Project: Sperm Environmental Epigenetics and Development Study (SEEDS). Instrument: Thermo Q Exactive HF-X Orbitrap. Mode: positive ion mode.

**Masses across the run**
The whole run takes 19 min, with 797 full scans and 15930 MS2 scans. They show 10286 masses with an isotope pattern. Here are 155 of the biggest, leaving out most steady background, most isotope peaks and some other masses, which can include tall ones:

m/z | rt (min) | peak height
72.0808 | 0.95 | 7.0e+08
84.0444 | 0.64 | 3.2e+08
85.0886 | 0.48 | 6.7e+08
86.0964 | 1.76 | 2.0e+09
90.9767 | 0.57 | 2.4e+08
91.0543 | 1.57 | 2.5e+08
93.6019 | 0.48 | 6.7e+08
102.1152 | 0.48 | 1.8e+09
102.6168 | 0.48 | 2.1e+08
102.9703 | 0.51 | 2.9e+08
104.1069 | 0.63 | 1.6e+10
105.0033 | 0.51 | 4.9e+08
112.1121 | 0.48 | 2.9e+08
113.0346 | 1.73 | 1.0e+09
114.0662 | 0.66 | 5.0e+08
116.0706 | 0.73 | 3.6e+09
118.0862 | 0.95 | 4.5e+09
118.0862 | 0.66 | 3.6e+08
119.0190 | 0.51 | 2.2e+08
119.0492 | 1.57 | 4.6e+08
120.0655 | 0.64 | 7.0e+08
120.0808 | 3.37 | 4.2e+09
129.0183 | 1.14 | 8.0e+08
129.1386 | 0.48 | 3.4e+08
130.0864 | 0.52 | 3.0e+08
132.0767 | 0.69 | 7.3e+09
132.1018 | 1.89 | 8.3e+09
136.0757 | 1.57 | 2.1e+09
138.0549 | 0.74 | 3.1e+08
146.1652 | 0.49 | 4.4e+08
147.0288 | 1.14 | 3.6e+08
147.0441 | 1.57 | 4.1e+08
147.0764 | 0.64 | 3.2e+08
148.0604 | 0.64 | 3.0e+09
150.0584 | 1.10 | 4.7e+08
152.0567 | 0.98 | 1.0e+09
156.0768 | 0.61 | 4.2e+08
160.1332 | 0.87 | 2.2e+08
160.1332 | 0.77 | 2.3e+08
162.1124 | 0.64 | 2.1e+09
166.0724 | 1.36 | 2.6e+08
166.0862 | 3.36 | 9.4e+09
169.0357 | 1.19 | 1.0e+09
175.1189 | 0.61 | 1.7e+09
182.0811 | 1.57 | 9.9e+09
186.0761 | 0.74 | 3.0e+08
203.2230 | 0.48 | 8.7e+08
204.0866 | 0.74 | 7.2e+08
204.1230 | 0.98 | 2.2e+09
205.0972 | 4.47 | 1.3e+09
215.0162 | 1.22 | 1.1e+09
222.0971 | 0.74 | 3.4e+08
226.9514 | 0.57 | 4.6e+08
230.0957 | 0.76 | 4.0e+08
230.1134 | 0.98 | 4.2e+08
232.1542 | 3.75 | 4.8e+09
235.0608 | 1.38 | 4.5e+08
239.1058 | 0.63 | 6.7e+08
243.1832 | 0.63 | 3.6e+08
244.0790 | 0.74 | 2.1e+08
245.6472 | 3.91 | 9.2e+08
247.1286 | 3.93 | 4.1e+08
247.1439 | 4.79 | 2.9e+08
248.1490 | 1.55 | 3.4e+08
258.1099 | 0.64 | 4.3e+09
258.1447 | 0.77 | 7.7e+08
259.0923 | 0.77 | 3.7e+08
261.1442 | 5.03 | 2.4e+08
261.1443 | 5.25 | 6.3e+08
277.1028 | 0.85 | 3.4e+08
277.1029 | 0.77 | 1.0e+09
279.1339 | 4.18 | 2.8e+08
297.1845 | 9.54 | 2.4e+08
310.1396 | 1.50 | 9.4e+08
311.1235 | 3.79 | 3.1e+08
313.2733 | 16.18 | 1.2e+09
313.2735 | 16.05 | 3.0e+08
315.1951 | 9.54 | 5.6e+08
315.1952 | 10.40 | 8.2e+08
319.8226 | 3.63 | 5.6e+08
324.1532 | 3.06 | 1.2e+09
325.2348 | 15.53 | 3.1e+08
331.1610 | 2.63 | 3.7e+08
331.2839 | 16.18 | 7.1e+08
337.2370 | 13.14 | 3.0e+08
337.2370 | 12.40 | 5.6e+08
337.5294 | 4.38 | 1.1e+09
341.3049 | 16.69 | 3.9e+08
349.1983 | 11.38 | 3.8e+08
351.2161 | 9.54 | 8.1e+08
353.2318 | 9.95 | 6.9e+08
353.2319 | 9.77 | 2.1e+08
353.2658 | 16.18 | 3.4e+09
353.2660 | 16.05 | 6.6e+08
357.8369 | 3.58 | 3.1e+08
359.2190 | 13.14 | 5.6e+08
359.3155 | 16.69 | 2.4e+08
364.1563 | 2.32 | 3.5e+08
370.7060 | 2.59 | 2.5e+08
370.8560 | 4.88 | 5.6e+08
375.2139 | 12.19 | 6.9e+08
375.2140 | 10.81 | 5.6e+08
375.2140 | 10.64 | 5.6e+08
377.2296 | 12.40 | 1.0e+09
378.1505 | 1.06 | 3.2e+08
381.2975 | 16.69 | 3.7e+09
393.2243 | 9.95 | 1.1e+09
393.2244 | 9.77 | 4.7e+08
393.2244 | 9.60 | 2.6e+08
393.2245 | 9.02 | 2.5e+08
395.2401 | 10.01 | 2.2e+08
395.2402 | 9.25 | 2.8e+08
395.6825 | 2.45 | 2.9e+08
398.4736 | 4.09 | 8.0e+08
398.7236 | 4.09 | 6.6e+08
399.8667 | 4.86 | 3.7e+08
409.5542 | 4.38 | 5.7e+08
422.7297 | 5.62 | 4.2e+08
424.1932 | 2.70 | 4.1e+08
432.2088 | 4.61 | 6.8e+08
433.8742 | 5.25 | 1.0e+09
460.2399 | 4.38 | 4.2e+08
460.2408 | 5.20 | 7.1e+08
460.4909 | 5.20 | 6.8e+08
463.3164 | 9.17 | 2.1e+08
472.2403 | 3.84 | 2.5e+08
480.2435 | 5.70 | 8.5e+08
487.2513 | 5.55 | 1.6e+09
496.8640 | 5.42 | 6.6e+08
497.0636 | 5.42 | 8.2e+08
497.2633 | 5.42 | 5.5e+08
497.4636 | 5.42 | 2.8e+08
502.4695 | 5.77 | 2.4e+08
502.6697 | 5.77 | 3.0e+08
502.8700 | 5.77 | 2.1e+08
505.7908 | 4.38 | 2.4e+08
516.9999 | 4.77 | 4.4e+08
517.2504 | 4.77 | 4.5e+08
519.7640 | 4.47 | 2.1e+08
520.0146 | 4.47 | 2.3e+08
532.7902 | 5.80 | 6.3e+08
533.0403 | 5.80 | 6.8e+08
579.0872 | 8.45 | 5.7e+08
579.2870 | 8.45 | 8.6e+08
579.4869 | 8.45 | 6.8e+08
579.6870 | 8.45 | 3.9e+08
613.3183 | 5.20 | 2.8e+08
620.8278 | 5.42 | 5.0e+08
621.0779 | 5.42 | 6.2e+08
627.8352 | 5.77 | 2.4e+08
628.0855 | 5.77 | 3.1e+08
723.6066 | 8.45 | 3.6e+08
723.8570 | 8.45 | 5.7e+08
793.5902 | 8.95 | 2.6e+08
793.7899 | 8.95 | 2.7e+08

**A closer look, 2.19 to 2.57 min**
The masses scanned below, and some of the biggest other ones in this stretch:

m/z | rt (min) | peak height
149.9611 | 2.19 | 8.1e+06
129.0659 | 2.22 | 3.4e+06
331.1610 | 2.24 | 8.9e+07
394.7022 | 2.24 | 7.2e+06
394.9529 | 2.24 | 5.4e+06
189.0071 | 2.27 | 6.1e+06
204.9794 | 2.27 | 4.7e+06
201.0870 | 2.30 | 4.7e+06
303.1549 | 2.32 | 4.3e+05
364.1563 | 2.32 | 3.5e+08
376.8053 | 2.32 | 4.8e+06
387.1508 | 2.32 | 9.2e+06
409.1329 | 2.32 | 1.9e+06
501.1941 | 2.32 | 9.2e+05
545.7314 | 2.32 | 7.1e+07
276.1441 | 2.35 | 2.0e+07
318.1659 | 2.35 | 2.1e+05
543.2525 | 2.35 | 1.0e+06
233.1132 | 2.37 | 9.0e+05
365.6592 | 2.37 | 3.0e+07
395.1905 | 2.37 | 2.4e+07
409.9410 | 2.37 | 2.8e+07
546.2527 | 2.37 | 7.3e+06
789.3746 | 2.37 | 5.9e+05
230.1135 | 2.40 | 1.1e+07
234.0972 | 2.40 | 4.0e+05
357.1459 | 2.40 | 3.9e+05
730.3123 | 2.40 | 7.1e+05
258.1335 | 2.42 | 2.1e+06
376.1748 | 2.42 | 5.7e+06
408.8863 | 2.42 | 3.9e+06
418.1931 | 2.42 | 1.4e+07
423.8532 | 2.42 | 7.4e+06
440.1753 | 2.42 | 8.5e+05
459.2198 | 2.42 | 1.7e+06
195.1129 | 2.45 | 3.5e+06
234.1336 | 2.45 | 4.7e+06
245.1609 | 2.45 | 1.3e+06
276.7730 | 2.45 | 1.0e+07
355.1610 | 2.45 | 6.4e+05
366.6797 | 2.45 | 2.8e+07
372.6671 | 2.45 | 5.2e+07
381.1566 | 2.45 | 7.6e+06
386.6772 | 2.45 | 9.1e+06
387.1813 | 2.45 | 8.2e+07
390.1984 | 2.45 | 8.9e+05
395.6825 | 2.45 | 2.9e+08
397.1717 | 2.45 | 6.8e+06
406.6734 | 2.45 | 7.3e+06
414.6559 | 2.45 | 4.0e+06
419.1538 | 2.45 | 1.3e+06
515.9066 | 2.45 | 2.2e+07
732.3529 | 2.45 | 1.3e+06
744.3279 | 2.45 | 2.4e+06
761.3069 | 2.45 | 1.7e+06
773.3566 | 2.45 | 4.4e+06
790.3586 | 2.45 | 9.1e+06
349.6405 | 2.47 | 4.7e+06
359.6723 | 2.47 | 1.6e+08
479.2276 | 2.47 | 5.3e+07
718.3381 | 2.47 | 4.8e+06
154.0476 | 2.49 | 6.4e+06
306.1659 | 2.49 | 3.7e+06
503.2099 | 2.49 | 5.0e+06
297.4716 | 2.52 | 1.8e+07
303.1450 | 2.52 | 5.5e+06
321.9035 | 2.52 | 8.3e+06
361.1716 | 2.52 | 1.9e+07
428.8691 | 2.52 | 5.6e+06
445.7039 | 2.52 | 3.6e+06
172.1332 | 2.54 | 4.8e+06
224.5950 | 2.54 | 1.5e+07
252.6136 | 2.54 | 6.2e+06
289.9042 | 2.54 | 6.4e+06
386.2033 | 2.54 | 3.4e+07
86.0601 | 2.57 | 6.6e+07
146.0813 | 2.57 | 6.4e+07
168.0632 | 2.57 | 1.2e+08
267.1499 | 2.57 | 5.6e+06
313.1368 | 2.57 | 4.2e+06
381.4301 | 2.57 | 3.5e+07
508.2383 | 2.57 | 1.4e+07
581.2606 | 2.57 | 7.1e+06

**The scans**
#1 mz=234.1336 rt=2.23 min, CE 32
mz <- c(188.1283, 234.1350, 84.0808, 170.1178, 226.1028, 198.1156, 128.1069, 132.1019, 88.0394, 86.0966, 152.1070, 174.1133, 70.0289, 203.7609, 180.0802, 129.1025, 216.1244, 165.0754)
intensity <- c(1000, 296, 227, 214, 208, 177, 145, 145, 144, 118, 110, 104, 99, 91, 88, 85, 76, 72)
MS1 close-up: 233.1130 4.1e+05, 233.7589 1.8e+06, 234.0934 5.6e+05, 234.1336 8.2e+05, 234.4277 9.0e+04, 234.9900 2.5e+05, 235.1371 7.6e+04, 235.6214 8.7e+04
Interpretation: Ion C10H20NO5+, likely [M+H]+ of C10H19NO5; structure open. Class: Carboxylic acids and derivatives.
Peaks: 70.0289: C3H4NO+; 84.0808: C5H10N+; 86.0966: C5H12N+; 88.0394: C3H6NO2+; 128.1069: C7H14NO+; 132.1019: C6H14NO2+; 152.1070: C9H14NO+; 165.0754: C6H13O5+ loss of C4H7N; 170.1178: C9H16NO2+ loss of CH2O2 + H2O; 174.1133: C8H16NO3+ loss of C2H4O2; 188.1283: C9H18NO3+ loss of CH2O2; 234.1350: precursor
Structure candidates for C10H19NO5 [M+H]+, most likely first: CC(C)CC(NC(C(=O)O)C(C)O)C(=O)O, p=15%; other, p=85%

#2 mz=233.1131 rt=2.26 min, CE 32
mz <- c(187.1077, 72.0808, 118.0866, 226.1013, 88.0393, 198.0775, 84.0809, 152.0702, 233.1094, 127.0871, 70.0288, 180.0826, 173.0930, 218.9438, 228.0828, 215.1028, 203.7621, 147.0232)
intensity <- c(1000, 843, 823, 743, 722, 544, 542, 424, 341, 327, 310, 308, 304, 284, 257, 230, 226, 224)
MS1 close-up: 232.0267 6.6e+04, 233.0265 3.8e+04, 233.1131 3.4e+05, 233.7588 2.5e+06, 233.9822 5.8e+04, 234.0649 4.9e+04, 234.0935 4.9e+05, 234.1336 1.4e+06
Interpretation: Composition C9H17N2O5+; not identified further.
Peaks: 70.0288: C3H4NO+; 72.0808: C4H10N+; 84.0809: C5H10N+; 88.0393: C3H6NO2+; 118.0866: C5H12NO2+; 127.0871: C6H11N2O+; 152.0702: C8H10NO2+; 173.0930: C7H13N2O3+ loss of C2H4O2; 187.1077: C8H15N2O3+ loss of CH2O2; 215.1028: C9H15N2O4+ loss of H2O
Structure candidates for C9H16N2O5 [M+H]+, most likely first: Aspartyl-Valine, CC(C)C(NC(=O)C(N)CC(=O)O)C(=O)O, p=9%; 2-[[(2S)-2-amino-3-carboxypropanoyl]amino]pentanoic acid, CCCC(NC(=O)C(N)CC(=O)O)C(=O)O (in silico), p=5%; other, p=86%

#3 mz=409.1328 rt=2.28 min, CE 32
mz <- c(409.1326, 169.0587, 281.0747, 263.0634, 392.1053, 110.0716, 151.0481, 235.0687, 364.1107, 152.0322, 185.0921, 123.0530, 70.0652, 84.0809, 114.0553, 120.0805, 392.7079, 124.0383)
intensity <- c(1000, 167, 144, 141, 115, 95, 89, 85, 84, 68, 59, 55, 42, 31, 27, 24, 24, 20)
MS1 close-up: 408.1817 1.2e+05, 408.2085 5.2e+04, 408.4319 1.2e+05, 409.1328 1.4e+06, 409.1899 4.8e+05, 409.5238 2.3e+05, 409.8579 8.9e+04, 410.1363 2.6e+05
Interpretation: Ion C15H22N4NaO8+, likely [M+Na]+ of C15H22N4O8; structure open.
Peaks: 70.0652: C4H8N+; 84.0809: C5H10N+; 110.0716: C5H8N3+; 114.0553: C5H8NO2+; 120.0805: C8H10N+; 123.0530: C4H8N2NaO+; 124.0383: C4H4N4O+•; 151.0481: C5H8N2NaO2+; 152.0322: C5H7NNaO3+; 169.0587: C5H10N2NaO3+; 185.0921: C8H13N2O3+; 235.0687: C9H12N2NaO4+; 281.0747: C10H14N2NaO6+; 364.1107: C14H19N3NaO7+ loss of CH3NO; 392.1053: C15H19N3NaO8+ loss of NH3; 409.1326: precursor
Structure candidates for C15H22N4O8 [M+Na]+, most likely first: NC(=O)CCC(NC(=O)C(CCC(=O)O)NC(=O)C1CCC(=O)N1)C(=O)O (in silico), p=19%; other, p=81%

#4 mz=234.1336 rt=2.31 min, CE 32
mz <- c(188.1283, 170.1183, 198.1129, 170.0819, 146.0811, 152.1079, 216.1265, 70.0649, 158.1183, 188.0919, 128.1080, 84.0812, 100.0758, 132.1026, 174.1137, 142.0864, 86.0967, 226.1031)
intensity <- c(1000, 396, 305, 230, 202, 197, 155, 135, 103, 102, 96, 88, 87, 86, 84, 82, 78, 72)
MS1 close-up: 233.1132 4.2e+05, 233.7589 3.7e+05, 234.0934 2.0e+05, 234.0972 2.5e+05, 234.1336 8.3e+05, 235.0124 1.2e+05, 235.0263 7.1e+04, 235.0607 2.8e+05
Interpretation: Ion C10H20NO5+, likely [M+H]+ of C10H19NO5; structure open. Class: Carboxylic acids and derivatives.
Peaks: 70.0649: C4H8N+; 84.0812: C5H10N+; 86.0967: C5H12N+; 100.0758: C5H10NO+; 128.1080: C7H14NO+; 132.1026: C6H14NO2+; 142.0864: C7H12NO2+ loss of C3H8O3; 146.0811: C6H12NO3+ loss of C4H8O2; 152.1079: C9H14NO+; 158.1183: C8H16NO2+ loss of C2H4O3; 170.0819: C8H12NO3+; 170.1183: C9H16NO2+ loss of CH2O2 + H2O; 188.0919: C8H14NO4+ loss of C2H6O; 188.1283: C9H18NO3+ loss of CH2O2; 198.1129: C10H16NO3+ loss of 2 H2O
Structure candidates for C10H19NO5 [M+H]+, most likely first: O=C(O)CCC(NCCCCCO)C(=O)O (in silico), p=10%; CC(C)CC(NC(C(=O)O)C(C)O)C(=O)O, p=6%; other, p=84%

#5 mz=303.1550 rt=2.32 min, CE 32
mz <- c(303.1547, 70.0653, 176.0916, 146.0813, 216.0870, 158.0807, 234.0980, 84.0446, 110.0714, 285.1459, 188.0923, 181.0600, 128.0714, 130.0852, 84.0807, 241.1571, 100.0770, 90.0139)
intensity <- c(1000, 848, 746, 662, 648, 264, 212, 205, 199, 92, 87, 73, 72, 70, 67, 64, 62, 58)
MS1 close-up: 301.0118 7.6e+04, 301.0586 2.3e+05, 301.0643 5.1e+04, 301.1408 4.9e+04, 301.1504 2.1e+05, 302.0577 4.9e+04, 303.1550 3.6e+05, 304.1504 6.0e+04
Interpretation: Formula C13H22N2O6 ([M+H]+), rings plus double bonds: 4. No structure assigned.
Peaks: 70.0653: C4H8N+; 84.0446: C4H6NO+; 84.0807: C5H10N+; 128.0714: C6H10NO2+; 146.0813: C6H12NO3+; 158.0807: C7H12NO3+; 176.0916: C7H14NO4+; 188.0923: C8H14NO4+; 216.0870: C9H14NO5+ loss of C4H9NO; 234.0980: C9H16NO6+ loss of C4H7N; 303.1547: precursor

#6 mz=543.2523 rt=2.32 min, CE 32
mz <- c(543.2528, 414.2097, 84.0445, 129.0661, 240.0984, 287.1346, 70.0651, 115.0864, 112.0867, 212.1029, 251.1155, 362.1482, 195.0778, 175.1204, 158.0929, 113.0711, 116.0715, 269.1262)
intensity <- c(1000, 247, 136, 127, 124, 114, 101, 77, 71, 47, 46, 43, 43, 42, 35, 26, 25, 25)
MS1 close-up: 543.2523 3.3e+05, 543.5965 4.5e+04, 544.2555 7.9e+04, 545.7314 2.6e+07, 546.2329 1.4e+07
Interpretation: Ion C21H35N8O9+, likely [M+H]+ of C21H34N8O9; structure open.
Peaks: 70.0651: C4H8N+; 84.0445: C4H6NO+; 112.0867: C5H10N3+; 113.0711: C5H9N2O+; 115.0864: C5H11N2O+; 116.0715: C5H10NO2+; 129.0661: C5H9N2O2+; 158.0929: C6H12N3O2+; 212.1029: C9H14N3O3+; 251.1155: C13H17NO4+•; 269.1262: C12H13N8+; 414.2097: C16H28N7O6+; 543.2528: precursor
Structure candidates for C21H34N8O9 [M+H]+, most likely first: N=C(N)NCCCC(NC(=O)C(CCC(N)=O)NC(=O)C1CCC(=O)N1)C(=O)NC(CCC(=O)O)C(=O)O (in silico), p=22%; other, p=78%

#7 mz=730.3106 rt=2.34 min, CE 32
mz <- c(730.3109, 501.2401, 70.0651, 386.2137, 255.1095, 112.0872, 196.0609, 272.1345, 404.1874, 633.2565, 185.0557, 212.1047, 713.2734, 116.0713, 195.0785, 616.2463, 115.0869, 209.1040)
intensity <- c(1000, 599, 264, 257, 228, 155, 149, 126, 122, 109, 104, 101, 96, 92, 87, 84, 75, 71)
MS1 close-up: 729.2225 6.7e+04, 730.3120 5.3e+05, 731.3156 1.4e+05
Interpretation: Ion C27H44N11O13+, likely [M+H]+ of C27H43N11O13; structure open. Class: Peptidomimetics.
Peaks: 70.0651: C4H8N+; 112.0872: C5H10N3+; 115.0869: C5H11N2O+; 116.0713: C5H10NO2+; 185.0557: C7H9N2O4+; 195.0785: C12H9N3+•; 196.0609: C9H10NO4+; 209.1040: C9H13N4O2+; 212.1047: C11H16O4+•; 730.3109: precursor
Structure candidates for C27H43N11O13 [M+H]+, most likely first: N=C(N)NCCCC(NC(=O)C(CC(=O)O)NC(=O)C(CC(=O)O)NC(=O)C(N)CC(N)=O)C(=O)NC(CC(N)=O)C(=O)N1CCCC1C(=O)O (in silico), p=11%; other, p=89%

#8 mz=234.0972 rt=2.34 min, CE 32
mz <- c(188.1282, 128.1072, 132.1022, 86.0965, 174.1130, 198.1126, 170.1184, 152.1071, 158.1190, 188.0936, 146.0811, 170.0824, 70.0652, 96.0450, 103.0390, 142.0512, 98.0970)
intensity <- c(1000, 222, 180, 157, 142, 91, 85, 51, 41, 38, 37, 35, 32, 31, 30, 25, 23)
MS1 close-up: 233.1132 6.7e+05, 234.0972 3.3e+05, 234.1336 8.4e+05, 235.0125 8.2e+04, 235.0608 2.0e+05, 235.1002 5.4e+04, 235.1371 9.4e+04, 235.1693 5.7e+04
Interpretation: By mass alone: 174.1130 C8H16NO3+, 132.1022 C6H14NO2+, 128.1072 C7H14NO+, 86.0965 C5H12N+. Possible markers: 86.0965 (leucine or isoleucine immonium). No confident formula. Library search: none. The spectrum may be mixed.

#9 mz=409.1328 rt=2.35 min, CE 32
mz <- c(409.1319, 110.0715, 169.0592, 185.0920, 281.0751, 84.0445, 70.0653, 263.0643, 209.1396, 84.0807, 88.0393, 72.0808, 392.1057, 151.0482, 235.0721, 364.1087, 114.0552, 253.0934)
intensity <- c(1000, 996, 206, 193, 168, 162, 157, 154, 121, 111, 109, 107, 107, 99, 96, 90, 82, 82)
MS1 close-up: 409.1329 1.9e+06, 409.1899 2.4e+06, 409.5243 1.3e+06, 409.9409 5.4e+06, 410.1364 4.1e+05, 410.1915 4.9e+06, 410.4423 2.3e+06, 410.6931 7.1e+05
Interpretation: Ion C15H22N4NaO8+, likely [M+Na]+ of C15H22N4O8; structure open. A better scan would help confirm this. The spectrum may be mixed.
Peaks: 70.0653: C4H8N+; 72.0808: C4H10N+; 84.0445: C4H6NO+; 84.0807: C5H10N+; 88.0393: C3H6NO2+; 110.0715: C5H8N3+; 114.0552: C5H8NO2+; 151.0482: C5H8N2NaO2+; 169.0592: C5H10N2NaO3+; 185.0920: C8H13N2O3+; 209.1396: C10H17N4O+; 253.0934: C10H13N4O4+; 263.0643: C10H12N2NaO5+; 281.0751: C10H14N2NaO6+; 392.1057: C15H19N3NaO8+ loss of NH3; 409.1319: precursor
Structure candidates for C15H22N4O8 [M+Na]+, most likely first: NC(=O)CCC(NC(=O)C(CCC(=O)O)NC(=O)C1CCC(=O)N1)C(=O)O (in silico), p=17%; other, p=83%

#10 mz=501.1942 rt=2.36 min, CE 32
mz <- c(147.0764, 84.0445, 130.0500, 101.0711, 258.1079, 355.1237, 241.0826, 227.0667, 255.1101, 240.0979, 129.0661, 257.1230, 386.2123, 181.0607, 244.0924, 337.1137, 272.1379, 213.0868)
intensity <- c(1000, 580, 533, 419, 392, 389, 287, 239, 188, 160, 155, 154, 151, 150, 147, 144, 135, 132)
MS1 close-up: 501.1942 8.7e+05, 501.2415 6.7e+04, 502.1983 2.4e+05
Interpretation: By mass alone: 147.0764 C5H11N2O3+, 130.0500 C5H8NO3+, 129.0661 C5H9N2O2+, 101.0711 C4H9N2O+, 84.0445 C4H6NO+. Possible markers: 84.0445 (glutamate or glutamine fragment). No confident formula. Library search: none.

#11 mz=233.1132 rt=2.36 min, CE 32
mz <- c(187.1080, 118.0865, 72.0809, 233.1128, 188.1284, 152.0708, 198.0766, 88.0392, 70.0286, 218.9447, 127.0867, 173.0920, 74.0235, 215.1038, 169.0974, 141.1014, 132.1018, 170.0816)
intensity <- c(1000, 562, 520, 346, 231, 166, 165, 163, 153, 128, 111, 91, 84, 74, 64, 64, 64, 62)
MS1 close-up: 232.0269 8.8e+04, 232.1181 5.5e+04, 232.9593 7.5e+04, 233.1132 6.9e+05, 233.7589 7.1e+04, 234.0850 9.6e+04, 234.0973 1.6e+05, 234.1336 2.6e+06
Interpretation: Ion C9H17N2O5+, likely [M+H]+ of C9H16N2O5; structure open. Class: Carboxylic acids and derivatives.
Peaks: 70.0286: C3H4NO+; 72.0809: C4H10N+; 74.0235: C2H4NO2+; 88.0392: C3H6NO2+; 118.0865: C5H12NO2+; 127.0867: C6H11N2O+; 132.1018: C6H14NO2+; 141.1014: C7H13N2O+ loss of C2H4O4; 152.0708: C8H10NO2+; 169.0974: C8H13N2O2+ loss of CH2O2 + H2O; 170.0816: C8H12NO3+ loss of CH5NO2; 173.0920: C7H13N2O3+ loss of C2H4O2; 187.1080: C8H15N2O3+ loss of CH2O2; 198.0766: C9H12NO4+ loss of H2O + NH3; 233.1128: precursor
Structure candidates for C9H16N2O5 [M+H]+, most likely first: Aspartyl-Valine, CC(C)C(NC(=O)C(N)CC(=O)O)C(=O)O, p=18%; other, p=82%

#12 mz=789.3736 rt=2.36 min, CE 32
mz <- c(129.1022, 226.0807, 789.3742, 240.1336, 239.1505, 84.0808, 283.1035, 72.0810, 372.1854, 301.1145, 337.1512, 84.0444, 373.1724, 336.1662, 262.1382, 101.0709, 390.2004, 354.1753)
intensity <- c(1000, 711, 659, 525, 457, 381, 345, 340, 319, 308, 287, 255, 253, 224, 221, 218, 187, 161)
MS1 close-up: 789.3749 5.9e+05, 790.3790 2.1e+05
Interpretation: Ion C31H53N10O14+, likely [M+H]+ of C31H52N10O14; structure open.
Peaks: 72.0810: C4H10N+; 84.0444: C4H6NO+; 84.0808: C5H10N+; 101.0709: C4H9N2O+; 129.1022: C6H13N2O+; 239.1505: C11H19N4O2+; 240.1336: C11H18N3O3+; 301.1145: C11H17N4O6+; 354.1753: C14H28NO9+; 390.2004: C16H24N9O3+; 789.3742: precursor
Structure candidates for C31H52N10O14 [M+H]+, most likely first: CC(C)C(NC(=O)CNC(=O)C(CC(N)=O)NC(=O)C(N)CCC(=O)O)C(=O)NC(CCC(N)=O)C(=O)NC(CCCCN)C(=O)NC(CC(=O)O)C(=O)O (in silico), p=11%; other, p=89%

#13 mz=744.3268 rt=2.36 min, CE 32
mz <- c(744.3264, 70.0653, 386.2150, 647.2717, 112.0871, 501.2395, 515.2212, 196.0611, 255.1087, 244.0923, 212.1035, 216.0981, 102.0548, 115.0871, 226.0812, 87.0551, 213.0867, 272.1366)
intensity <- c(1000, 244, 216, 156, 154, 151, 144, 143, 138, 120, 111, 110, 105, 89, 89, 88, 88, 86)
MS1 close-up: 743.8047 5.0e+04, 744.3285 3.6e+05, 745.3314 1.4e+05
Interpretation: Ion C28H46N11O13+, likely [M+H]+ of C28H45N11O13; structure open.
Peaks: 70.0653: C4H8N+; 87.0551: C3H7N2O+; 102.0548: C4H8NO2+; 112.0871: C5H10N3+; 115.0871: C5H11N2O+; 212.1035: C9H14N3O3+; 213.0867: C9H13N2O4+; 216.0981: C8H14N3O4+; 226.0812: C7H10N6O3+•; 244.0923: C9H14N3O5+; 255.1087: C10H15N4O4+; 272.1366: C11H14N9+; 744.3264: precursor
Structure candidates for C28H45N11O13 [M+H]+, most likely first: N=C(N)NCCCC(NC(=O)C(CC(=O)O)NC(=O)C(CCC(=O)O)NC(=O)C(N)CC(N)=O)C(=O)NC(CC(N)=O)C(=O)N1CCCC1C(=O)O (in silico), p=13%; other, p=87%

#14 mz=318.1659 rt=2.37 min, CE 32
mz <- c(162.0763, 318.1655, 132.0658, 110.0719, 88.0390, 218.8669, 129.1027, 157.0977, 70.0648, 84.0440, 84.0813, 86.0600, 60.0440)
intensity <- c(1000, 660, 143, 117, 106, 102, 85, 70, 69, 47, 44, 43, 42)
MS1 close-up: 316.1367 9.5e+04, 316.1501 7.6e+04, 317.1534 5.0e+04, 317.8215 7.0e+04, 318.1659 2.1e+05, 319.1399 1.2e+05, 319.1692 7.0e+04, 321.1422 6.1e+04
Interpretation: Ion formula probably C13H24N3O6+.
Peaks: 60.0440: C2H6NO+; 70.0648: C4H8N+; 84.0440: C4H6NO+; 84.0813: C5H10N+; 86.0600: C4H8NO+; 88.0390: C3H6NO2+; 110.0719: C5H8N3+; 129.1027: C6H13N2O+; 132.0658: C5H10NO3+; 157.0977: C7H13N2O2+; 162.0763: C6H12NO4+; 318.1655: precursor

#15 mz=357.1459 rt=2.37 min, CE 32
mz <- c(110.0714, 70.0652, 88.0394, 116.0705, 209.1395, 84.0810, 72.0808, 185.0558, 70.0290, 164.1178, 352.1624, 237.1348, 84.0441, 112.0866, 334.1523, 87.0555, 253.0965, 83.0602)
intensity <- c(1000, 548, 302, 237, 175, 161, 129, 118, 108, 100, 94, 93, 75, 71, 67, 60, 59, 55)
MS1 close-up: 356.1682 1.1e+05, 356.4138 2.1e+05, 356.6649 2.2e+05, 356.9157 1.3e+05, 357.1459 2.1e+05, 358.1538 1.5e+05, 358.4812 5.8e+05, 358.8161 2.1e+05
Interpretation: By mass alone: 164.1178 C9H14N3+, 116.0705 C5H10NO2+, 112.0866 C5H10N3+, 110.0714 C5H8N3+, 88.0394 C3H6NO2+, 87.0555 C3H7N2O+, 84.0810 C5H10N+, 84.0441 C4H6NO+, 83.0602 C4H7N2+, 72.0808 C4H10N+, 70.0652 C4H8N+, 70.0290 C3H4NO+. Possible markers: 110.0714 (histidine immonium), 84.0810 (lysine or pipecolate immonium), 70.0652 (proline immonium). No confident formula. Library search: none. The spectrum may be mixed.

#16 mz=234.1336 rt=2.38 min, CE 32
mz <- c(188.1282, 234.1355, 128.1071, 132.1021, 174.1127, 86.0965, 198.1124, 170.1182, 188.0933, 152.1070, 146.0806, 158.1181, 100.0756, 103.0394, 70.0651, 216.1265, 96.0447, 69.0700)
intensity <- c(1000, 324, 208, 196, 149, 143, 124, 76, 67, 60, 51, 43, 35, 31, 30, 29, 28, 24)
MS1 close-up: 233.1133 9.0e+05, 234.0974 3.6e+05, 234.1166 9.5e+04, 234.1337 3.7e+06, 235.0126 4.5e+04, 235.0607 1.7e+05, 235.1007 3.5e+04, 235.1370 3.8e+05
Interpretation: Ion C10H20NO5+, likely [M+H]+ of C10H19NO5; structure open. Class: Carboxylic acids and derivatives.
Peaks: 86.0965: C5H12N+; 128.1071: C7H14NO+; 132.1021: C6H14NO2+; 146.0806: C6H12NO3+ loss of C4H8O2; 152.1070: C9H14NO+; 158.1181: C8H16NO2+ loss of C2H4O3; 170.1182: C9H16NO2+ loss of CH2O2 + H2O; 174.1127: C8H16NO3+ loss of C2H4O2; 188.1282: C9H18NO3+ loss of CH2O2; 198.1124: C10H16NO3+ loss of 2 H2O; 234.1355: precursor
Structure candidates for C10H19NO5 [M+H]+, most likely first: CC(C)CC(NCC(O)CC(=O)O)C(=O)O (in silico), p=16%; CC(C)CC(NCCC(O)C(=O)O)C(=O)O, p=11%; other, p=73%

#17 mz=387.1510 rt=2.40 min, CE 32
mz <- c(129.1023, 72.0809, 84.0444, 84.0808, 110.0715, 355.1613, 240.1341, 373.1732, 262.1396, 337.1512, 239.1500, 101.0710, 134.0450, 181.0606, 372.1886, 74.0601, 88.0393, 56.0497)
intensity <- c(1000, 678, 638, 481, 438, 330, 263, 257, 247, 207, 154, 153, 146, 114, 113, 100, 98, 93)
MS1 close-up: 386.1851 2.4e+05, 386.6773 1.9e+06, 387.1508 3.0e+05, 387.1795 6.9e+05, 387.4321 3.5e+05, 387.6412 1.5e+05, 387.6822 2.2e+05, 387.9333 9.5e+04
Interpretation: Elutes with scan 3, and together they fit one molecule, C15H22N4O8, as [M+Na]+ there and [M+H]+ here. That would make the ion C15H23N4O8+.
Peaks: 56.0497: C3H6N+; 72.0809: C4H10N+; 74.0601: C3H8NO+; 84.0444: C4H6NO+; 84.0808: C5H10N+; 88.0393: C3H6NO2+; 101.0710: C4H9N2O+; 110.0715: C5H8N3+; 129.1023: C6H13N2O+; 134.0450: C4H8NO4+; 181.0606: C8H9N2O3+; 240.1341: C11H18N3O3+; 262.1396: C10H20N3O5+

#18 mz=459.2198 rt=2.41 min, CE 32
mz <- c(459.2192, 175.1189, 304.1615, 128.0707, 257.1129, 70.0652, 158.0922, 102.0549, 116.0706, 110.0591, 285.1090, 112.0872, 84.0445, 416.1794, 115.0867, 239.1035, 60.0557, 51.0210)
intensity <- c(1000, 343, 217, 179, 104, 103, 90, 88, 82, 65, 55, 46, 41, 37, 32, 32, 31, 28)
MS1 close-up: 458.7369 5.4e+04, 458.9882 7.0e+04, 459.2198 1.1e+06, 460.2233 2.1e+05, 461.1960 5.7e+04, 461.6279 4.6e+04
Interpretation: Ion C18H31N6O8+, likely [M+H]+ of C18H30N6O8; structure open.
Peaks: 70.0652: C4H8N+; 84.0445: C4H6NO+; 102.0549: C4H8NO2+; 110.0591: C4H6N4+•; 112.0872: C5H10N3+; 115.0867: C5H11N2O+; 116.0706: C5H10NO2+; 128.0707: C6H10NO2+; 158.0922: C6H12N3O2+; 175.1189: C6H15N4O2+; 257.1129: C11H17N2O5+; 285.1090: C12H17N2O6+; 304.1615: C11H22N5O5+; 416.1794: C16H26N5O8+ loss of C2H5N; 459.2192: precursor

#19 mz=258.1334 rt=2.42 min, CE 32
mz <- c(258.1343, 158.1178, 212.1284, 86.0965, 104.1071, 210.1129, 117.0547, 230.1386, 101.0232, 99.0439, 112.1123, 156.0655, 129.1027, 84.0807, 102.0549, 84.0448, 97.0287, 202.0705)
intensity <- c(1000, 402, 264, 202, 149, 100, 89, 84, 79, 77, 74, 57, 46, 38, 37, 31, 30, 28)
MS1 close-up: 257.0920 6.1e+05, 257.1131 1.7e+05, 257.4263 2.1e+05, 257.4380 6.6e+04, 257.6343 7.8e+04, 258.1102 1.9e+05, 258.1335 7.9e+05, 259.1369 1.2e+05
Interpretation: Composition C12H20NO5+; not identified further.
Peaks: 84.0448: C4H6NO+; 84.0807: C5H10N+; 86.0965: C5H12N+; 97.0287: C5H5O2+; 99.0439: C5H7O2+; 101.0232: C4H5O3+; 102.0549: C4H8NO2+; 104.1071: C5H14NO+; 112.1123: C7H14N+; 117.0547: C5H9O3+; 156.0655: C7H10NO3+; 158.1178: C8H16NO2+; 202.0705: C8H12NO5+ loss of C4H8; 210.1129: C11H16NO3+ loss of CH4O2; 212.1284: C11H18NO3+ loss of CH2O2; 230.1386: C11H20NO4+ loss of CO; 258.1343: precursor

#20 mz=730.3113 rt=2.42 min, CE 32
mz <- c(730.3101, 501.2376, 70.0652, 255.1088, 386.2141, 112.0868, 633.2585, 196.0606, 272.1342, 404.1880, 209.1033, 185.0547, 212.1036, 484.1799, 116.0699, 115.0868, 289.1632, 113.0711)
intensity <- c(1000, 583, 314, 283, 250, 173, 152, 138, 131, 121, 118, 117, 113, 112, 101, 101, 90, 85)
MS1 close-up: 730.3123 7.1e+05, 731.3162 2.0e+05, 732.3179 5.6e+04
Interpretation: Ion C27H44N11O13+, likely [M+H]+ of C27H43N11O13; structure open. Class: Peptidomimetics.
Peaks: 70.0652: C4H8N+; 112.0868: C5H10N3+; 113.0711: C5H9N2O+; 115.0868: C5H11N2O+; 116.0699: C5H10NO2+; 185.0547: C5H7N5O3+•; 196.0606: C9H10NO4+; 209.1033: C9H13N4O2+; 212.1036: C9H14N3O3+; 255.1088: C10H15N4O4+; 272.1342: C9H22NO8+; 289.1632: C11H17N10+; 633.2585: C22H37N10O12+ loss of C5H7NO; 730.3101: precursor
Structure candidates for C27H43N11O13 [M+H]+, most likely first: N=C(N)NCCCC(NC(=O)C(CC(=O)O)NC(=O)C(CC(=O)O)NC(=O)C(N)CC(N)=O)C(=O)NC(CC(N)=O)C(=O)N1CCCC1C(=O)O (in silico), p=11%; other, p=89%

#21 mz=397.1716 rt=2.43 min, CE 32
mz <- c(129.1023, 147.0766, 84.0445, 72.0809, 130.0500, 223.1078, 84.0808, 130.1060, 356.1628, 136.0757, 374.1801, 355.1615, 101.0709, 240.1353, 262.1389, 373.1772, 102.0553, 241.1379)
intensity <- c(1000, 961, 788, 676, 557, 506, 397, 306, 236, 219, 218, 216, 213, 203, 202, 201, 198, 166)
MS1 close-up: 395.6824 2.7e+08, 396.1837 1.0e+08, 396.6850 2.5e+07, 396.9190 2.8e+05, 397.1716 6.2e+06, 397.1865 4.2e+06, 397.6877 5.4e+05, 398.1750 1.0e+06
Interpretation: Tentatively Ser-Tyr-Gln, NC(=O)CCC(NC(=O)C(Cc1ccc(O)cc1)NC(=O)C(N)CO)C(=O)O or a related isomer (C17H24N4O7, [M+H]+). The spectrum may be mixed.
Peaks: 72.0809: C4H10N+; 84.0445: C4H6NO+; 84.0808: C5H10N+; 101.0709: C4H9N2O+; 102.0553: C4H8NO2+; 129.1023: C6H13N2O+; 130.0500: C5H8NO3+; 136.0757: C8H10NO+; 147.0766: C5H11N2O3+; 223.1078: C11H15N2O3+; 240.1353: C11H18N3O3+; 355.1615: C15H23N4O6+ loss of C2H2O

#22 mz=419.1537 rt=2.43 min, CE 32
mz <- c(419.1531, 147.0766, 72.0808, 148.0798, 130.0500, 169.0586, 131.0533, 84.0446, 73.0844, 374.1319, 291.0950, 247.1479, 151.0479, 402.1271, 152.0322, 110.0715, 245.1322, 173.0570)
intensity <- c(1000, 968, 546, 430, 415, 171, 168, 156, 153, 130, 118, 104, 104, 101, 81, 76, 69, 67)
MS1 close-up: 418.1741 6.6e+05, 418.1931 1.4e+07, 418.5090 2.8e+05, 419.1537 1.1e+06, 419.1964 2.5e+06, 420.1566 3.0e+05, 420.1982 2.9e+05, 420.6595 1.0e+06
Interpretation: Appears at about the same time as scan 21, and the two masses fit one molecule, C17H24N4O7, as [M+H]+ there and [M+Na]+ here. So this ion is probably C17H24N4NaO7+.
Peaks: 72.0808: C4H10N+; 84.0446: C4H6NO+; 110.0715: C5H8N3+; 130.0500: C5H8NO3+; 147.0766: C5H11N2O3+; 151.0479: C5H8N2NaO2+; 152.0322: C5H7NNaO3+; 169.0586: C5H10N2NaO3+; 173.0570: C9H10NaO2+; 291.0950: C12H16N2NaO5+; 374.1319: C16H21N3NaO6+ loss of CH3NO; 402.1271: C17H21N3NaO7+ loss of NH3; 419.1531: precursor

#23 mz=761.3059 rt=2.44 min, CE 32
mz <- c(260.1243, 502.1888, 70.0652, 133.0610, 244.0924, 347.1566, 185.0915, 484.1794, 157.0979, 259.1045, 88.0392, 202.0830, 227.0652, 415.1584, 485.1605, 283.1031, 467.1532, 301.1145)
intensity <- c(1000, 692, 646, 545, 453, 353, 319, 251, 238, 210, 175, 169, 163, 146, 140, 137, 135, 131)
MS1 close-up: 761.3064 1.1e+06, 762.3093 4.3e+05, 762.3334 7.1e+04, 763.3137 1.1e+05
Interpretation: Ion C28H45N10O15+, likely [M+H]+ of C28H44N10O15; structure open.
Peaks: 70.0652: C4H8N+; 88.0392: C3H6NO2+; 133.0610: C4H9N2O3+; 157.0979: C7H13N2O2+; 185.0915: C8H13N2O3+; 227.0652: C7H9N5O4+•; 244.0924: C9H14N3O5+; 260.1243: C10H18N3O5+; 301.1145: C11H17N4O6+; 467.1532: C18H23N6O9+
Structure candidates for C28H44N10O15 [M+H]+, most likely first: NC(=O)CCC(NC(=O)C(N)CC(=O)O)C(=O)NCC(=O)NC(CC(N)=O)C(=O)NC(CO)C(=O)N1CCCC1C(=O)NC(CO)C(=O)NCC(=O)O (in silico), p=11%; other, p=89%

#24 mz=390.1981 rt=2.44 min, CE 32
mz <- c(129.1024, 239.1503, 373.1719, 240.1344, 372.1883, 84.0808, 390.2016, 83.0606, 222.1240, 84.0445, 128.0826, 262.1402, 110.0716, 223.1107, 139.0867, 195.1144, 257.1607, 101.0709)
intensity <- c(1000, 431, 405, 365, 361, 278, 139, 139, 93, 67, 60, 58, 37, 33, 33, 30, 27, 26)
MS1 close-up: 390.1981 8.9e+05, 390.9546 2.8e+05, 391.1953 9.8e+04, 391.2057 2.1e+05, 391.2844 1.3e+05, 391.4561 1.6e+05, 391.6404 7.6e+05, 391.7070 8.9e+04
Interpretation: Ion C15H28N5O7+, likely [M+H]+ of C15H27N5O7; structure open.
Peaks: 83.0606: C4H7N2+; 84.0445: C4H6NO+; 84.0808: C5H10N+; 128.0826: C5H10N3O+; 129.1024: C6H13N2O+; 222.1240: C11H16N3O2+; 239.1503: C11H19N4O2+; 240.1344: C11H18N3O3+; 262.1402: C10H20N3O5+; 372.1883: C15H26N5O6+ loss of H2O; 373.1719: C15H25N4O7+ loss of NH3; 390.2016: precursor
Structure candidates for C15H27N5O7 [M+H]+, most likely first: Gln-Lys-Asp, NCCCCC(NC(=O)C(N)CCC(N)=O)C(=O)NC(CC(=O)O)C(=O)O, p=48%; other, p=52%

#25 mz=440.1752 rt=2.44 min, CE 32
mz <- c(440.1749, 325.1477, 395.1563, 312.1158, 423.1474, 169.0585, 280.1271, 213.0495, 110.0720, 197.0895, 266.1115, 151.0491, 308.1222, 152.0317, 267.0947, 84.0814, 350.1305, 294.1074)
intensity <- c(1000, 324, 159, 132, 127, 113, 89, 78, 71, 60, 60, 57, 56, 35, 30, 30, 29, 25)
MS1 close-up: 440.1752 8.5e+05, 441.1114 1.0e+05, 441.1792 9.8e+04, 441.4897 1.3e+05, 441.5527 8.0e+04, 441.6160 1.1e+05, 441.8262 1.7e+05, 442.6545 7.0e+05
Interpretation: Ion C16H27N5NaO8+, likely [M+Na]+ of C16H27N5O8; structure open.
Peaks: 84.0814: C5H10N+; 110.0720: C5H8N3+; 151.0491: C5H5N5O+•; 152.0317: C5H7NNaO3+; 169.0585: C5H10N2NaO3+; 197.0895: C7H14N2NaO3+; 213.0495: C6H7N5O4+•; 266.1115: C10H17N3NaO4+; 280.1271: C11H19N3NaO4+; 308.1222: C12H19N3NaO5+; 325.1477: C12H22N4NaO5+; 350.1305: C11H20N5O8+ loss of C5H7Na; 423.1474: C16H24N4NaO8+ loss of NH3; 440.1749: precursor

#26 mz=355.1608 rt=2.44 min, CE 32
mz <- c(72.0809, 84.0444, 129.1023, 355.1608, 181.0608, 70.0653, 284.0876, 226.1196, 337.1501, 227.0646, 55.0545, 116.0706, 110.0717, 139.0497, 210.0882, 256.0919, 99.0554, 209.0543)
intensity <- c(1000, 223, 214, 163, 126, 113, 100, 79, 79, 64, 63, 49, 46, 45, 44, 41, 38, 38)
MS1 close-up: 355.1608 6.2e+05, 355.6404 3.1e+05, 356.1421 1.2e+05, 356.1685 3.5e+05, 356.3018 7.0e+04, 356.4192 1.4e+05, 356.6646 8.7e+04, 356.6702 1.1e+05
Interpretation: Composition C15H23N4O6+; not identified further.
Peaks: 55.0545: C4H7+; 70.0653: C4H8N+; 72.0809: C4H10N+; 84.0444: C4H6NO+; 110.0717: C5H8N3+; 116.0706: C5H10NO2+; 129.1023: C6H13N2O+; 139.0497: C6H7N2O2+; 181.0608: C8H9N2O3+; 210.0882: C9H12N3O3+; 226.1196: C10H16N3O3+; 284.0876: C11H14N3O6+ loss of C4H9N; 337.1501: C15H21N4O5+ loss of H2O; 355.1608: precursor

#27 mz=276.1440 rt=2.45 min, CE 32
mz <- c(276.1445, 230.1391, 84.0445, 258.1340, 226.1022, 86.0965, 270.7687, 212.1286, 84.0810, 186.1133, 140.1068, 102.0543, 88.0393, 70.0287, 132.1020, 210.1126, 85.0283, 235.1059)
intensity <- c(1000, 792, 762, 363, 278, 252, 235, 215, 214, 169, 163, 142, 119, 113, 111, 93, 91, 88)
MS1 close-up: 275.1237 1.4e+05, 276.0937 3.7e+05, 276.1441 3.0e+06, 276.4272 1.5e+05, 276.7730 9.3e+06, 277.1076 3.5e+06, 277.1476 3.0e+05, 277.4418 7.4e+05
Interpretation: Composition C12H22NO6+; not identified further. Class: Carboxylic acids and derivatives.
Peaks: 70.0287: C3H4NO+; 84.0445: C4H6NO+; 84.0810: C5H10N+; 85.0283: C4H5O2+; 86.0965: C5H12N+; 88.0393: C3H6NO2+; 102.0543: C4H8NO2+; 132.1020: C6H14NO2+; 140.1068: C8H14NO+; 186.1133: C9H16NO3+ loss of C3H6O3; 210.1126: C11H16NO3+; 212.1286: C11H18NO3+ loss of CH2O2 + H2O; 230.1391: C11H20NO4+ loss of CH2O2; 258.1340: C12H20NO5+ loss of H2O; 276.1445: precursor

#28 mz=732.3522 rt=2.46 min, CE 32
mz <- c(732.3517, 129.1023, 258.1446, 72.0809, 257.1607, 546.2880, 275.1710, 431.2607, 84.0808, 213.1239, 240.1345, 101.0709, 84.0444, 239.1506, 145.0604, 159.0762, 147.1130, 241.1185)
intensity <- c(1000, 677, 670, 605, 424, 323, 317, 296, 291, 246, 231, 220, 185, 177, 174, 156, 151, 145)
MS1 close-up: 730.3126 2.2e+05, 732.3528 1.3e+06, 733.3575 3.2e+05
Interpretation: Ion C29H50N9O13+, likely [M+H]+ of C29H49N9O13; structure open.
Peaks: 72.0809: C4H10N+; 84.0444: C4H6NO+; 84.0808: C5H10N+; 101.0709: C4H9N2O+; 129.1023: C6H13N2O+; 145.0604: C5H9N2O3+; 147.1130: C6H15N2O2+; 159.0762: C6H11N2O3+; 213.1239: C10H17N2O3+; 239.1506: C11H19N4O2+; 240.1345: C11H18N3O3+; 241.1185: C11H17N2O4+; 257.1607: C11H21N4O3+; 258.1446: C11H20N3O4+; 275.1710: C11H23N4O4+; 732.3517: precursor

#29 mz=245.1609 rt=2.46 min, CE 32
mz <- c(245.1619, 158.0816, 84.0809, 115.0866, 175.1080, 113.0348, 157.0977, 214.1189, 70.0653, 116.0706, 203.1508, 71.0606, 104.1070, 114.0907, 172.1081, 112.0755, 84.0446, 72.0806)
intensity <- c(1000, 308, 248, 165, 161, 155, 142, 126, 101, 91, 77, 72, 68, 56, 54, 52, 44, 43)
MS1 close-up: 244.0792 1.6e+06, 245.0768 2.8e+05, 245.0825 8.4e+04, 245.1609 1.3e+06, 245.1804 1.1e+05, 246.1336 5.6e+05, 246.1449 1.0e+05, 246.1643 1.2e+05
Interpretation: Ion C10H21N4O3+, likely [M+H]+ of C10H20N4O3; structure open. Class: Carboxylic acids and derivatives.
Peaks: 70.0653: C4H8N+; 71.0606: C3H7N2+; 72.0806: C4H10N+; 84.0446: C4H6NO+; 84.0809: C5H10N+; 104.1070: C5H14NO+; 112.0755: C6H10NO+; 113.0348: C4H5N2O2+; 114.0907: C6H12NO+; 115.0866: C5H11N2O+; 116.0706: C5H10NO2+; 157.0977: C7H13N2O2+ loss of C3H8N2O; 158.0816: C7H12NO3+ loss of C3H9N3; 172.1081: C7H14N3O2+ loss of C3H7NO; 175.1080: C7H15N2O3+ loss of C3H6N2; 203.1508: C8H19N4O2+ loss of C2H2O; 214.1189: C9H16N3O3+ loss of CH5N; 245.1619: precursor
Structure candidates for C10H20N4O3 [M+H]+, most likely first: CN=C(NC)NCCCC(NC(C)=O)C(=O)O (in silico), p=23%; other, p=77%

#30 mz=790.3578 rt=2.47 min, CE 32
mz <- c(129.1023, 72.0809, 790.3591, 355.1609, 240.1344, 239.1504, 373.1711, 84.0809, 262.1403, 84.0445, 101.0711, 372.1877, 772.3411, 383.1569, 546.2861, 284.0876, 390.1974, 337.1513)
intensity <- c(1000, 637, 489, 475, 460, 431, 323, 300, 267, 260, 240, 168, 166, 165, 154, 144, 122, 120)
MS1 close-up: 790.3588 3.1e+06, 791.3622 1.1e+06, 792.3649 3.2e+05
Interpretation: Ion C31H52N9O15+, likely [M+H]+ of C31H51N9O15; structure open.
Peaks: 72.0809: C4H10N+; 84.0445: C4H6NO+; 84.0809: C5H10N+; 101.0711: C4H9N2O+; 129.1023: C6H13N2O+; 239.1504: C11H19N4O2+; 240.1344: C11H18N3O3+; 284.0876: C11H14N3O6+; 790.3591: precursor

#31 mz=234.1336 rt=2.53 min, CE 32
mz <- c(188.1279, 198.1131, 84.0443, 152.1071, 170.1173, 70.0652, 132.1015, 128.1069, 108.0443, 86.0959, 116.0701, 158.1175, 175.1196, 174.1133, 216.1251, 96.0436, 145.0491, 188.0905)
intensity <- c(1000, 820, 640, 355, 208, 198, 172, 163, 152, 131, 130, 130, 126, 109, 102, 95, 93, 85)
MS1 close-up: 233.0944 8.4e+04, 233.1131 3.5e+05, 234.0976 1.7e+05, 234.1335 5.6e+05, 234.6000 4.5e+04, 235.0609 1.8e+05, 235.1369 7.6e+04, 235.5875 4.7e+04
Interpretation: Ion C10H20NO5+, likely [M+H]+ of C10H19NO5; structure open. Class: Carboxylic acids and derivatives.
Peaks: 70.0652: C4H8N+; 84.0443: C4H6NO+; 86.0959: C5H12N+; 96.0436: C5H6NO+; 108.0443: C6H6NO+; 116.0701: C5H10NO2+; 128.1069: C7H14NO+; 132.1015: C6H14NO2+; 145.0491: C6H9O4+ loss of C4H11NO; 152.1071: C9H14NO+; 158.1175: C8H16NO2+ loss of C2H4O3; 170.1173: C9H16NO2+ loss of CH2O2 + H2O; 174.1133: C8H16NO3+ loss of C2H4O2; 188.1279: C9H18NO3+ loss of CH2O2; 198.1131: C10H16NO3+ loss of 2 H2O
Structure candidates for C10H19NO5 [M+H]+, most likely first: O=C(O)CCC(NCCCCCO)C(=O)O (in silico), p=10%; CC(C)CC(NC(C(=O)O)C(C)O)C(=O)O, p=6%; other, p=84%

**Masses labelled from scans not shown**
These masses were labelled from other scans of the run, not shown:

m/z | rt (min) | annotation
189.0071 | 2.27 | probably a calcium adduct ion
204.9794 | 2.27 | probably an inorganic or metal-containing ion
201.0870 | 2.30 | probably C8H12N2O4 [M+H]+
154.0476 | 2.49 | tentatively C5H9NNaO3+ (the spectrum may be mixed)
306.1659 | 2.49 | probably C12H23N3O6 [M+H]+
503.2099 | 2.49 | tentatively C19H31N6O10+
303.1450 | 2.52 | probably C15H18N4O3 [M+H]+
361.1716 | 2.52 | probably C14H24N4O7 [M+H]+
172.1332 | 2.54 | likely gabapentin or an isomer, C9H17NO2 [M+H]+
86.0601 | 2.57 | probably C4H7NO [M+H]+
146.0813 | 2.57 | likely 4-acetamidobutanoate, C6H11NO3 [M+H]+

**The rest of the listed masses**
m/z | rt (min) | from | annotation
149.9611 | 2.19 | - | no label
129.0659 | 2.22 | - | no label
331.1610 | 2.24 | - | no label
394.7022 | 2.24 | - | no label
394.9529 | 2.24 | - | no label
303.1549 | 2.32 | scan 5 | probably C13H22N2O6 [M+H]+
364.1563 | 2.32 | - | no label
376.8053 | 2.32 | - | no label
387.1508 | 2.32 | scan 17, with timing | probably [M+H]+ of the molecule that gives 409.1329 (C15H22N4O8)
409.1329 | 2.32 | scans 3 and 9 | probably C15H22N4O8 [M+Na]+
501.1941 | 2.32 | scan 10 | no label
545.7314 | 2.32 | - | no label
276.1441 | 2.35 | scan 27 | C12H22NO6+
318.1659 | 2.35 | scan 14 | tentatively C13H24N3O6+
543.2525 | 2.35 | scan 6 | probably C21H34N8O9 [M+H]+
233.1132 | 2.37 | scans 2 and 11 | probably C9H16N2O5 [M+H]+
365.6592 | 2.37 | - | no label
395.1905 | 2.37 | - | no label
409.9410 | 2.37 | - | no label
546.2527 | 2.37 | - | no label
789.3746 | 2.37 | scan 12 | probably C31H52N10O14 [M+H]+
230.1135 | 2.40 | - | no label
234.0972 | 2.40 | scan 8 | no label
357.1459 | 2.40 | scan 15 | no label
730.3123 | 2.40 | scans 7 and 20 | probably C27H43N11O13 [M+H]+
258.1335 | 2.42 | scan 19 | C12H20NO5+
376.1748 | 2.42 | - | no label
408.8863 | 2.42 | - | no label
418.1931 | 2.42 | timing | probably [M+H]+ of the molecule that gives 440.1753 (C16H27N5O8)
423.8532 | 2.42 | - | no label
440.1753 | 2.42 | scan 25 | probably C16H27N5O8 [M+Na]+
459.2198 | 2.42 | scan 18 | probably C18H30N6O8 [M+H]+
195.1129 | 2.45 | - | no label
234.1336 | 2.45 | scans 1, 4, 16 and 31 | probably C10H19NO5 [M+H]+
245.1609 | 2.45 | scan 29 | probably C10H20N4O3 [M+H]+
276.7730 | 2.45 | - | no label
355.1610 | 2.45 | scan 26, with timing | C15H23N4O6+, probably an in-source fragment of the molecule that gives 790.3586 (C31H51N9O15)
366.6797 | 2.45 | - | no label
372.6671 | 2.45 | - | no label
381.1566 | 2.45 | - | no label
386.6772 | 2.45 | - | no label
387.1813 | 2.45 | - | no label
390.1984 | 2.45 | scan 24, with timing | C15H28N5O7+, probably an in-source fragment of the molecule that gives 790.3586 (C31H51N9O15)
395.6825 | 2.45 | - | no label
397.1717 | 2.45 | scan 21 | tentatively Ser-Tyr-Gln or an isomer, C17H24N4O7 [M+H]+ (the spectrum may be mixed)
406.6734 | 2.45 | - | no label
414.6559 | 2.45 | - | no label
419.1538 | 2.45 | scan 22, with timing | probably [M+Na]+ of the molecule that gives 397.1717 (tentatively Ser-Tyr-Gln or an isomer)
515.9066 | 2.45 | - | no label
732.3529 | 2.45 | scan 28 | probably C29H49N9O13 [M+H]+
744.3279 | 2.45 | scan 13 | probably C28H45N11O13 [M+H]+
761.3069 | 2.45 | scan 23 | probably C28H44N10O15 [M+H]+
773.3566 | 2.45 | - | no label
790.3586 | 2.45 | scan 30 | probably C31H51N9O15 [M+H]+
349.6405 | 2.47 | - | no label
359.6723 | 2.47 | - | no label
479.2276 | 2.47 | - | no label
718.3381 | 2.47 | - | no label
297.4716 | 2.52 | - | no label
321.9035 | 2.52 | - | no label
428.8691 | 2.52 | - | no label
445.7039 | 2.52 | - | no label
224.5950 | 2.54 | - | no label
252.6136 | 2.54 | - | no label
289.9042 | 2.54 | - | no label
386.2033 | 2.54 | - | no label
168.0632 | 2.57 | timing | probably [M+Na]+ of the molecule that gives 146.0813 (likely 4-acetamidobutanoate)
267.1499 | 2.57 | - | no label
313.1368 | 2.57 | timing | probably [2M+Na]+ of the molecule that gives 146.0813 (likely 4-acetamidobutanoate)
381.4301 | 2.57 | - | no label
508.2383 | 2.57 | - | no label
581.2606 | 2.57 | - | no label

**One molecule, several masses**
- At 2.32 min, 2 masses probably come from one molecule, C15H22N4O8: 409.1329 [M+Na]+ and 387.1508 [M+H]+.
- At 2.42 min, 2 masses probably come from one molecule, C16H27N5O8: 440.1753 [M+Na]+ and 418.1931 [M+H]+.
- At 2.45 min, 2 masses probably come from one molecule, tentatively Ser-Tyr-Gln or an isomer (C17H24N4O7): 397.1717 [M+H]+ and 419.1538 [M+Na]+.
- At 2.45 min, 3 masses probably come from one molecule, C31H51N9O15: 790.3586 [M+H]+, 355.1610 fragment and 390.1984 fragment.
- At 2.57 min, 3 masses probably come from one molecule, likely 4-acetamidobutanoate (C6H11NO3): 146.0813 [M+H]+, 168.0632 [M+Na]+ and 313.1368 [2M+Na]+.